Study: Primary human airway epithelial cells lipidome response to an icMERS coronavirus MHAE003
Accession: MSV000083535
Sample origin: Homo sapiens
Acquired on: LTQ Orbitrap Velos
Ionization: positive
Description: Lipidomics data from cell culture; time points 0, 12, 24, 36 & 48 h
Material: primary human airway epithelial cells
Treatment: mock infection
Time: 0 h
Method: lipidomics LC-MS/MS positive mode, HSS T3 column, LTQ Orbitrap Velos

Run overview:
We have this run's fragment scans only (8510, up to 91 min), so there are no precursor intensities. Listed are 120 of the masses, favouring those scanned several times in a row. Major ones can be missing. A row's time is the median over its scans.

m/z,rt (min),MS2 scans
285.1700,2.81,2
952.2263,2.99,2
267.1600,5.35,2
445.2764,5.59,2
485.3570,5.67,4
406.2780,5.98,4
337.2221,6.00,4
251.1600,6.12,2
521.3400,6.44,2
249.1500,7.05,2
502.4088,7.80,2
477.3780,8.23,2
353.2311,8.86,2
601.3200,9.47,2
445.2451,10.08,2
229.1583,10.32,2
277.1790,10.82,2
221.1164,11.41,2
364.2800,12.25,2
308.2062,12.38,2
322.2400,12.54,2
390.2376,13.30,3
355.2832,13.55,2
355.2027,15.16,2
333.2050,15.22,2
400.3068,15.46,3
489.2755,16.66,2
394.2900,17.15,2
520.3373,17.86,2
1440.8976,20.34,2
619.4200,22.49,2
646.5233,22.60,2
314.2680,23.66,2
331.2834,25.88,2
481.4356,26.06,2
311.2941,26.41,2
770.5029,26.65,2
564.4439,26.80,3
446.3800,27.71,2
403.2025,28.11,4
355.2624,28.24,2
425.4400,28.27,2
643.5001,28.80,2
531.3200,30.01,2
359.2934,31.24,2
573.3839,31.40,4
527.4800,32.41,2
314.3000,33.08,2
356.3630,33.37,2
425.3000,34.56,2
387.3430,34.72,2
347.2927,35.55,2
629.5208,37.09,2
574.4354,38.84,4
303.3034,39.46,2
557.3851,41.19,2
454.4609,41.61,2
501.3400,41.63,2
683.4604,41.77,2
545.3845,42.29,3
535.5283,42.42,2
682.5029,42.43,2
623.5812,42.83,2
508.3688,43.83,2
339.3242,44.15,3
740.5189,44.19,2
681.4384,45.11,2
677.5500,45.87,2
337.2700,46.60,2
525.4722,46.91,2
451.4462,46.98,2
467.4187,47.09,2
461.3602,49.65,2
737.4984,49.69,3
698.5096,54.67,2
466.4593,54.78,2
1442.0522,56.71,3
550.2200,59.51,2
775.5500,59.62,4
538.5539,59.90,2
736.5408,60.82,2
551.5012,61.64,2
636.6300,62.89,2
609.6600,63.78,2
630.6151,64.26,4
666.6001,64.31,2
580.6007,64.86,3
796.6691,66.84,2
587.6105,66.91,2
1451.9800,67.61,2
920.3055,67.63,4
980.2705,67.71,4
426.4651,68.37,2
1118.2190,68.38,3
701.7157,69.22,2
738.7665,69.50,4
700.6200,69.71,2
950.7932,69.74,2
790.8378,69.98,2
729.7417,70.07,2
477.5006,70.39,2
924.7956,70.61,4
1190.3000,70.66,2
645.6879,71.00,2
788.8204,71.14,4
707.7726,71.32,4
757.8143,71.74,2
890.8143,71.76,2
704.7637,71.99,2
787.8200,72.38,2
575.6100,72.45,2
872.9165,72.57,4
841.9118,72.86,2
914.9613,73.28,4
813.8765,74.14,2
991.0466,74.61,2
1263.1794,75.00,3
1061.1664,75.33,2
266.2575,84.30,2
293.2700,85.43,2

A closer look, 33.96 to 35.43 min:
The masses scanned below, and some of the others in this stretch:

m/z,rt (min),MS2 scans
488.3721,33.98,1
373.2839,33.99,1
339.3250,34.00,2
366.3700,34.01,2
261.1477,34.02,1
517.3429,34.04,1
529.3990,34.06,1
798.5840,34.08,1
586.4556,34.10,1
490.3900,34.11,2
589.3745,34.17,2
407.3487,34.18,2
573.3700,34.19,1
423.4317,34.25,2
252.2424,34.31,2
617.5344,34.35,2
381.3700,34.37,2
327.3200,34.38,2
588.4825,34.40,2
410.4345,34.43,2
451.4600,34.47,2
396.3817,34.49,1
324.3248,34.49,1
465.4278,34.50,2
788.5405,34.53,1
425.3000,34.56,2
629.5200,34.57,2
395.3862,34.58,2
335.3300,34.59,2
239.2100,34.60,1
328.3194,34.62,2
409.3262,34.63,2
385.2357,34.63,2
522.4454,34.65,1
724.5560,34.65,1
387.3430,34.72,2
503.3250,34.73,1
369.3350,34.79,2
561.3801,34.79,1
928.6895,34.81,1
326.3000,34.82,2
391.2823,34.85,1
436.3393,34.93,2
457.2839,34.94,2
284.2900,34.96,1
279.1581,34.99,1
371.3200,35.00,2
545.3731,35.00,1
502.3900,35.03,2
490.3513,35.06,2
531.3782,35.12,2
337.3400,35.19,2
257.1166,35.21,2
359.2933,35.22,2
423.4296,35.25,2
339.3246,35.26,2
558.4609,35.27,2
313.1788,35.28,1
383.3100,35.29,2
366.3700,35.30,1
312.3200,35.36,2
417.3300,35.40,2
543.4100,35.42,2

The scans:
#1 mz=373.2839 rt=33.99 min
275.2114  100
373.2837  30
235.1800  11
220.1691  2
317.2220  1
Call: C23H37N2O2+; most likely C23H36N2O2 as [M+H]+. No structure assigned.
Peak assignments: 235.1800 = C14H23N2O+ | 275.2114 = C17H27N2O+ | 373.2837 = C23H37N2O2+ (precursor)

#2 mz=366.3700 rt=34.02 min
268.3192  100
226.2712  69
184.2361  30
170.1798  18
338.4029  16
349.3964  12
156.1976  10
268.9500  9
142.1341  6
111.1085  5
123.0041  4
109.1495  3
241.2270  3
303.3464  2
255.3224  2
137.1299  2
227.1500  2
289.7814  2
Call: The ion is C24H48NO+. This scan alone may not settle the call. Much of the strong signal is not assigned to this ion.

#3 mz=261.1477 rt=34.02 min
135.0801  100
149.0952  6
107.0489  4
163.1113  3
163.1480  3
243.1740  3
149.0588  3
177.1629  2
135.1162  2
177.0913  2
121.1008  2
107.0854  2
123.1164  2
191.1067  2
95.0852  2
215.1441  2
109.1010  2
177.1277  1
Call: The ion is C16H21O3+.
Peak assignments: 107.0489 = C7H7O+ | 135.0801 = C9H11O+ | 149.0952 = C10H13O+

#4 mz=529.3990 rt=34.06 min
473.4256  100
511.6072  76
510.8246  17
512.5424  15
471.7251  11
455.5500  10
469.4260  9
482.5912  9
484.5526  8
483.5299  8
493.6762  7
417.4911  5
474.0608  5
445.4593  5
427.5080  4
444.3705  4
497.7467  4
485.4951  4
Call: Tentative composition C32H53N2O4+. This ion alone may not settle the call. Much of the strong signal is not assigned to this ion.

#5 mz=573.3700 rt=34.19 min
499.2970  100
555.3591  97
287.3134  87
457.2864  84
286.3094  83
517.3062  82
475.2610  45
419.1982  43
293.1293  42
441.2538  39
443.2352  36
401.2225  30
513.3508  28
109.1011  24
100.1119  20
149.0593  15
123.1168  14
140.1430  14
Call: Losses from the precursor: H2O to 555.3591, C4H8 to 517.3062, C2H4O2 to 513.3508. Low-mass fragments fit 140.1430 C9H18N+, 123.1168 C9H15+, 109.1011 C8H13+, 100.1119 C6H14N+.

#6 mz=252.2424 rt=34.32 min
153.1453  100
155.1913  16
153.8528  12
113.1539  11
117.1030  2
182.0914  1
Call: The ion is C15H30N3+. This scan alone may not settle the call. Much of the strong signal is not assigned to this ion.

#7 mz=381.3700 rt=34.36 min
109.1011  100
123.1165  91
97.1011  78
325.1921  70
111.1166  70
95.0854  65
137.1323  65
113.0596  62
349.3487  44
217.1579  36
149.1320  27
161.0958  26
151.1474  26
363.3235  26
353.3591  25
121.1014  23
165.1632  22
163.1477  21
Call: Tentative composition C25H49O2+.
Peak assignments: 95.0854 = C7H11+ | 97.1011 = C7H13+ | 109.1011 = C8H13+ | 111.1166 = C8H15+ | 113.0596 = C6H9O2+ | 121.1014 = C9H13+ | 123.1165 = C9H15+ | 137.1323 = C10H17+ | 149.1320 = C11H17+ | 151.1474 = C11H19+ | 163.1477 = C12H19+ | 165.1632 = C12H21+

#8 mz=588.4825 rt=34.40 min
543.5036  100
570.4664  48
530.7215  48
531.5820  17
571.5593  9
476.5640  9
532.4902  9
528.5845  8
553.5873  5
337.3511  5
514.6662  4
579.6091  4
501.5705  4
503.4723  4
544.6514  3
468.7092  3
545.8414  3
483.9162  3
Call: Tentative composition C33H66NO7+. Much of the strong signal is not assigned to this ion.

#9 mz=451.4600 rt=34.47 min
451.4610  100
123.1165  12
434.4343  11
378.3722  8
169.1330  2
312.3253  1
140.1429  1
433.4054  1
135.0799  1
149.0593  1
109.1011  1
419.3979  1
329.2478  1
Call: C29H59N2O+; most likely C29H58N2O as [M+H]+. No structure assigned.
Peak assignments: 109.1011 = C8H13+ | 123.1165 = C9H15+ | 135.0799 = C9H11O+ | 140.1429 = C9H18N+ | 169.1330 = C9H17N2O+ | 312.3253 = C20H42NO+ | 378.3722 = C25H48NO+ | 434.4343 = C29H56NO+ | 451.4610 = C29H59N2O+ (precursor)
Possible structures for C29H58N2O [M+H]+ (probability): CCCCCCCCCCCCCCCCCCCC(=O)NC1CC(C)(C)NC(C)(C)C1 (in silico) (0.19) | none of these (0.81)

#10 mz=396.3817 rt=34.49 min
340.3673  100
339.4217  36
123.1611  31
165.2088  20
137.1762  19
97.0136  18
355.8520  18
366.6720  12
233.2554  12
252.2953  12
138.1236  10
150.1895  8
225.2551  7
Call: Tentative composition C25H50NO2+. Much of the strong signal is not assigned to this ion.

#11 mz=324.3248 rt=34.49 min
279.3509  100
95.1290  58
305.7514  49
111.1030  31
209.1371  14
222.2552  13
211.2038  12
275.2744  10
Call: Tentative composition C21H42NO+. This scan alone may not settle the call. Much of the strong signal is not assigned to this ion.

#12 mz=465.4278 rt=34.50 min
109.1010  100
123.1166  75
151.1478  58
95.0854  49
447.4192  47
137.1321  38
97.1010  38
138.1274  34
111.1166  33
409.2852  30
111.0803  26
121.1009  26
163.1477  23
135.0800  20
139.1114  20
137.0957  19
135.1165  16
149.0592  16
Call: C30H57O3+; most likely C30H56O3 as [M+H]+. No structure assigned.
Peak assignments: 95.0854 = C7H11+ | 97.1010 = C7H13+ | 109.1010 = C8H13+ | 111.0803 = C7H11O+ | 111.1166 = C8H15+ | 121.1009 = C9H13+ | 123.1166 = C9H15+ | 135.0800 = C9H11O+ | 135.1165 = C10H15+ | 137.0957 = C9H13O+ | 137.1321 = C10H17+ | 139.1114 = C9H15O+ | 151.1478 = C11H19+ | 163.1477 = C12H19+ | 447.4192 = C30H55O2+

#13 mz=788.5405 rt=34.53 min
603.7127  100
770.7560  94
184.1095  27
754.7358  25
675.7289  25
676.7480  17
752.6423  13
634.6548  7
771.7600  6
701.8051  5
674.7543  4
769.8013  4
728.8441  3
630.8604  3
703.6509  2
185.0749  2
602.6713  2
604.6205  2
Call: Tentative composition C42H79NO10P+. Much of the strong signal is not assigned to this ion.

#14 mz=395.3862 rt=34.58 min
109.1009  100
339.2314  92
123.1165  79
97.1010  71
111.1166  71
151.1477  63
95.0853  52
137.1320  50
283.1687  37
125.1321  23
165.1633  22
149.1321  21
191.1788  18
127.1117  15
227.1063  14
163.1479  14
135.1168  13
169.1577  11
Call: C26H51O2+; most likely C26H50O2 as [M+H]+. No structure assigned.
Peak assignments: 95.0853 = C7H11+ | 97.1010 = C7H13+ | 109.1009 = C8H13+ | 111.1166 = C8H15+ | 123.1165 = C9H15+ | 125.1321 = C9H17+ | 127.1117 = C8H15O+ | 135.1168 = C10H15+ | 137.1320 = C10H17+ | 149.1321 = C11H17+ | 151.1477 = C11H19+ | 163.1479 = C12H19+ | 165.1633 = C12H21+ | 169.1577 = C11H21O+ | 191.1788 = C14H23+

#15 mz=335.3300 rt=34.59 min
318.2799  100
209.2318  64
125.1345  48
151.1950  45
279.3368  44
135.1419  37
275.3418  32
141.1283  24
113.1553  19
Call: The ion is C23H43O+. This scan alone may not settle the call. Much of the strong signal is not assigned to this ion.

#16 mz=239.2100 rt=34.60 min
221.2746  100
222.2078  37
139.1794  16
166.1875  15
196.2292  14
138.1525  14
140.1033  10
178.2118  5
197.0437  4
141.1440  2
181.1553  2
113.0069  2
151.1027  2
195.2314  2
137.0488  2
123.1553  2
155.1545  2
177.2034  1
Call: The ion is C14H27N2O+. This scan alone may not settle the call. Much of the strong signal is not assigned to this ion.

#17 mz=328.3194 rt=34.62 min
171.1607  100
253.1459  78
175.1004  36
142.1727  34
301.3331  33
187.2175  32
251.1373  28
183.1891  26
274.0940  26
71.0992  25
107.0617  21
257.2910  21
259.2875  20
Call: The ion is C20H42NO2+. Much of the strong signal is not assigned to this ion.

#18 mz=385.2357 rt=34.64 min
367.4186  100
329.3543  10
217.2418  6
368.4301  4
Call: Tentative composition C24H33O4+. Much of the strong signal is not assigned to this ion.

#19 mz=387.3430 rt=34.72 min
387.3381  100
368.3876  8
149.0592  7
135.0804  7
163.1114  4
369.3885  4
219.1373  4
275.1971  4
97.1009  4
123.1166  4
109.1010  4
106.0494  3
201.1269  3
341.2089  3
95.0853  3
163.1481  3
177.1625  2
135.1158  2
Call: Low-mass fragments fit 163.1481 C12H19+, 123.1166 C9H15+, 109.1010 C8H13+, 106.0494 C3H8NO3+, 97.1009 C7H13+, 95.0853 C7H11+.

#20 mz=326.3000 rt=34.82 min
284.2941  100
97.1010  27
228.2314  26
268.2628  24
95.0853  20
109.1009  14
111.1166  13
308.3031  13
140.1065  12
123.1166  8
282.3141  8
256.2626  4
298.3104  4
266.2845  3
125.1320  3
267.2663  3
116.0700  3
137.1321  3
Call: Low-mass fragments fit 123.1166 C9H15+, 111.1166 C8H15+, 109.1009 C8H13+, 97.1010 C7H13+, 95.0853 C7H11+.

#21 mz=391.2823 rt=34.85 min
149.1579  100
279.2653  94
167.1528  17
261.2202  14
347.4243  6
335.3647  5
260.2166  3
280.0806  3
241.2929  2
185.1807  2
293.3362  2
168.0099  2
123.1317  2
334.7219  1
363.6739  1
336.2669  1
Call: Tentative composition C24H39O4+. This scan alone may not settle the call. Much of the strong signal is not assigned to this ion.

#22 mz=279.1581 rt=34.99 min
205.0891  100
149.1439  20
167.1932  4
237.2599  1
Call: Tentative composition C16H23O4+. Much of the strong signal is not assigned to this ion.

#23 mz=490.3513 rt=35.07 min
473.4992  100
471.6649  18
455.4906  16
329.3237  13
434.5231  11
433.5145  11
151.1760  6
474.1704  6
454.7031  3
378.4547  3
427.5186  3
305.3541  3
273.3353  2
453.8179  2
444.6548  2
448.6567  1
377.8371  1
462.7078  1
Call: Tentative composition C29H48NO5+. This scan alone may not settle the call. Much of the strong signal is not assigned to this ion.

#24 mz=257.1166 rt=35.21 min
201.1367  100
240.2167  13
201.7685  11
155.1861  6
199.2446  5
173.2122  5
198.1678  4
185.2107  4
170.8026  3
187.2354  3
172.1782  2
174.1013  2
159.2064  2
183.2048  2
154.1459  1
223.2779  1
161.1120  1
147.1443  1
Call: Tentative composition C16H17O3+. This scan alone may not settle the call. Much of the strong signal is not assigned to this ion.

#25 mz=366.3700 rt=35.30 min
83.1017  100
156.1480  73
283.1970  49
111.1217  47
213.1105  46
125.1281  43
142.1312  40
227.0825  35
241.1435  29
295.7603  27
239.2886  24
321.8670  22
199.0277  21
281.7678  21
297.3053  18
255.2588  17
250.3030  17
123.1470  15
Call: Tentative composition C24H48NO+. This scan alone may not settle the call. Much of the strong signal is not assigned to this ion.

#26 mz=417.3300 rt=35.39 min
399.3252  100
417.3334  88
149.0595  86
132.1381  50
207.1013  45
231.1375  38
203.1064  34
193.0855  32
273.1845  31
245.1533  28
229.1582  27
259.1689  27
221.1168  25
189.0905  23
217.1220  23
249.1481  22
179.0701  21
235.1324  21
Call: Low-mass fragments fit 132.1381 C7H18NO+.

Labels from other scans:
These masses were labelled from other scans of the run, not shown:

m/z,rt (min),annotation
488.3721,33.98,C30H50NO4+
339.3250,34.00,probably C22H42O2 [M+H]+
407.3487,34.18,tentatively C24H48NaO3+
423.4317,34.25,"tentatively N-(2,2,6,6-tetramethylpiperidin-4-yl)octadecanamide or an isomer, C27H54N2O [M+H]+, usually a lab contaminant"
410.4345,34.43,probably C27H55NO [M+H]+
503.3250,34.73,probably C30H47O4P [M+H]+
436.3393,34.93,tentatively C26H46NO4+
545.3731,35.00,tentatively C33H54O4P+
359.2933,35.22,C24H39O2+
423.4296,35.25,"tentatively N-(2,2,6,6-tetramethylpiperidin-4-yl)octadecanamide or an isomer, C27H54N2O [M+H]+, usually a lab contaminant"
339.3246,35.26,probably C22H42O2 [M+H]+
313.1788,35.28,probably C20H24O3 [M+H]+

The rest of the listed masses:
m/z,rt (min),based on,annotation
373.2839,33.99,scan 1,probably C23H36N2O2 [M+H]+
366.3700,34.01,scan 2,probably C24H48NO+ (the spectrum may be mixed)
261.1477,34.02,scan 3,C16H21O3+
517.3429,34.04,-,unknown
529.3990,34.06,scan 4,tentatively C32H53N2O4+ (the spectrum may be mixed)
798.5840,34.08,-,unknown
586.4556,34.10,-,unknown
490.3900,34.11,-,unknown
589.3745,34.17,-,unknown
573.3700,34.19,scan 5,unknown
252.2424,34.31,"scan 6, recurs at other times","probably C15H30N3+ (the spectrum may be mixed) (perhaps background, or a peak's tail)"
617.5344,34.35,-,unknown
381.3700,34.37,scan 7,tentatively C25H49O2+
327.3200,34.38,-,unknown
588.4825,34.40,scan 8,tentatively C33H66NO7+ (the spectrum may be mixed)
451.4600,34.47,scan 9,probably C29H58N2O [M+H]+
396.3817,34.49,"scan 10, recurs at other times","tentatively C25H50NO2+ (the spectrum may be mixed) (perhaps background, or a peak's tail)"
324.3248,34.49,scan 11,tentatively C21H42NO+ (the spectrum may be mixed)
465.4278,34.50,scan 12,probably C30H56O3 [M+H]+
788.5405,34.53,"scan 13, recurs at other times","tentatively C42H79NO10P+ (the spectrum may be mixed) (perhaps background, or a peak's tail)"
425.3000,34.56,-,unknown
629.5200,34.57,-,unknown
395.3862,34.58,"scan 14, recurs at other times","probably C26H50O2 [M+H]+ (perhaps background, or a peak's tail)"
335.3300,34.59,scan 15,probably C23H43O+ (the spectrum may be mixed)
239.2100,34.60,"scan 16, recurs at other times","probably C14H27N2O+ (the spectrum may be mixed) (perhaps background, or a peak's tail)"
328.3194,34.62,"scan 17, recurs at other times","probably C20H42NO2+ (the spectrum may be mixed) (perhaps background, or a peak's tail)"
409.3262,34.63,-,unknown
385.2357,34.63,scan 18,tentatively C24H33O4+ (the spectrum may be mixed)
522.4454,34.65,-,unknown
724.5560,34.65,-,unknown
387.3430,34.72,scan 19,unknown
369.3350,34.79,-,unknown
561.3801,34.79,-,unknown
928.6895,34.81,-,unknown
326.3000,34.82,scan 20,unknown
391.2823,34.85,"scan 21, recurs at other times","tentatively C24H39O4+ (the spectrum may be mixed) (perhaps background, or a peak's tail)"
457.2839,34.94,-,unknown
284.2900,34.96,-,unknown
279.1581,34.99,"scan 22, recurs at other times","tentatively C16H23O4+ (the spectrum may be mixed) (perhaps background, or a peak's tail)"
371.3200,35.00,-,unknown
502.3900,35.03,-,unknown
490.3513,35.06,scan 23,tentatively C29H48NO5+ (the spectrum may be mixed)
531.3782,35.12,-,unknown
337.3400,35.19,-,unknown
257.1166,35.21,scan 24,tentatively C16H17O3+ (the spectrum may be mixed)
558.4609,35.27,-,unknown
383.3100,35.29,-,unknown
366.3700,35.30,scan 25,tentatively C24H48NO+ (the spectrum may be mixed)
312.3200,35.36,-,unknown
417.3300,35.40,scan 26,unknown
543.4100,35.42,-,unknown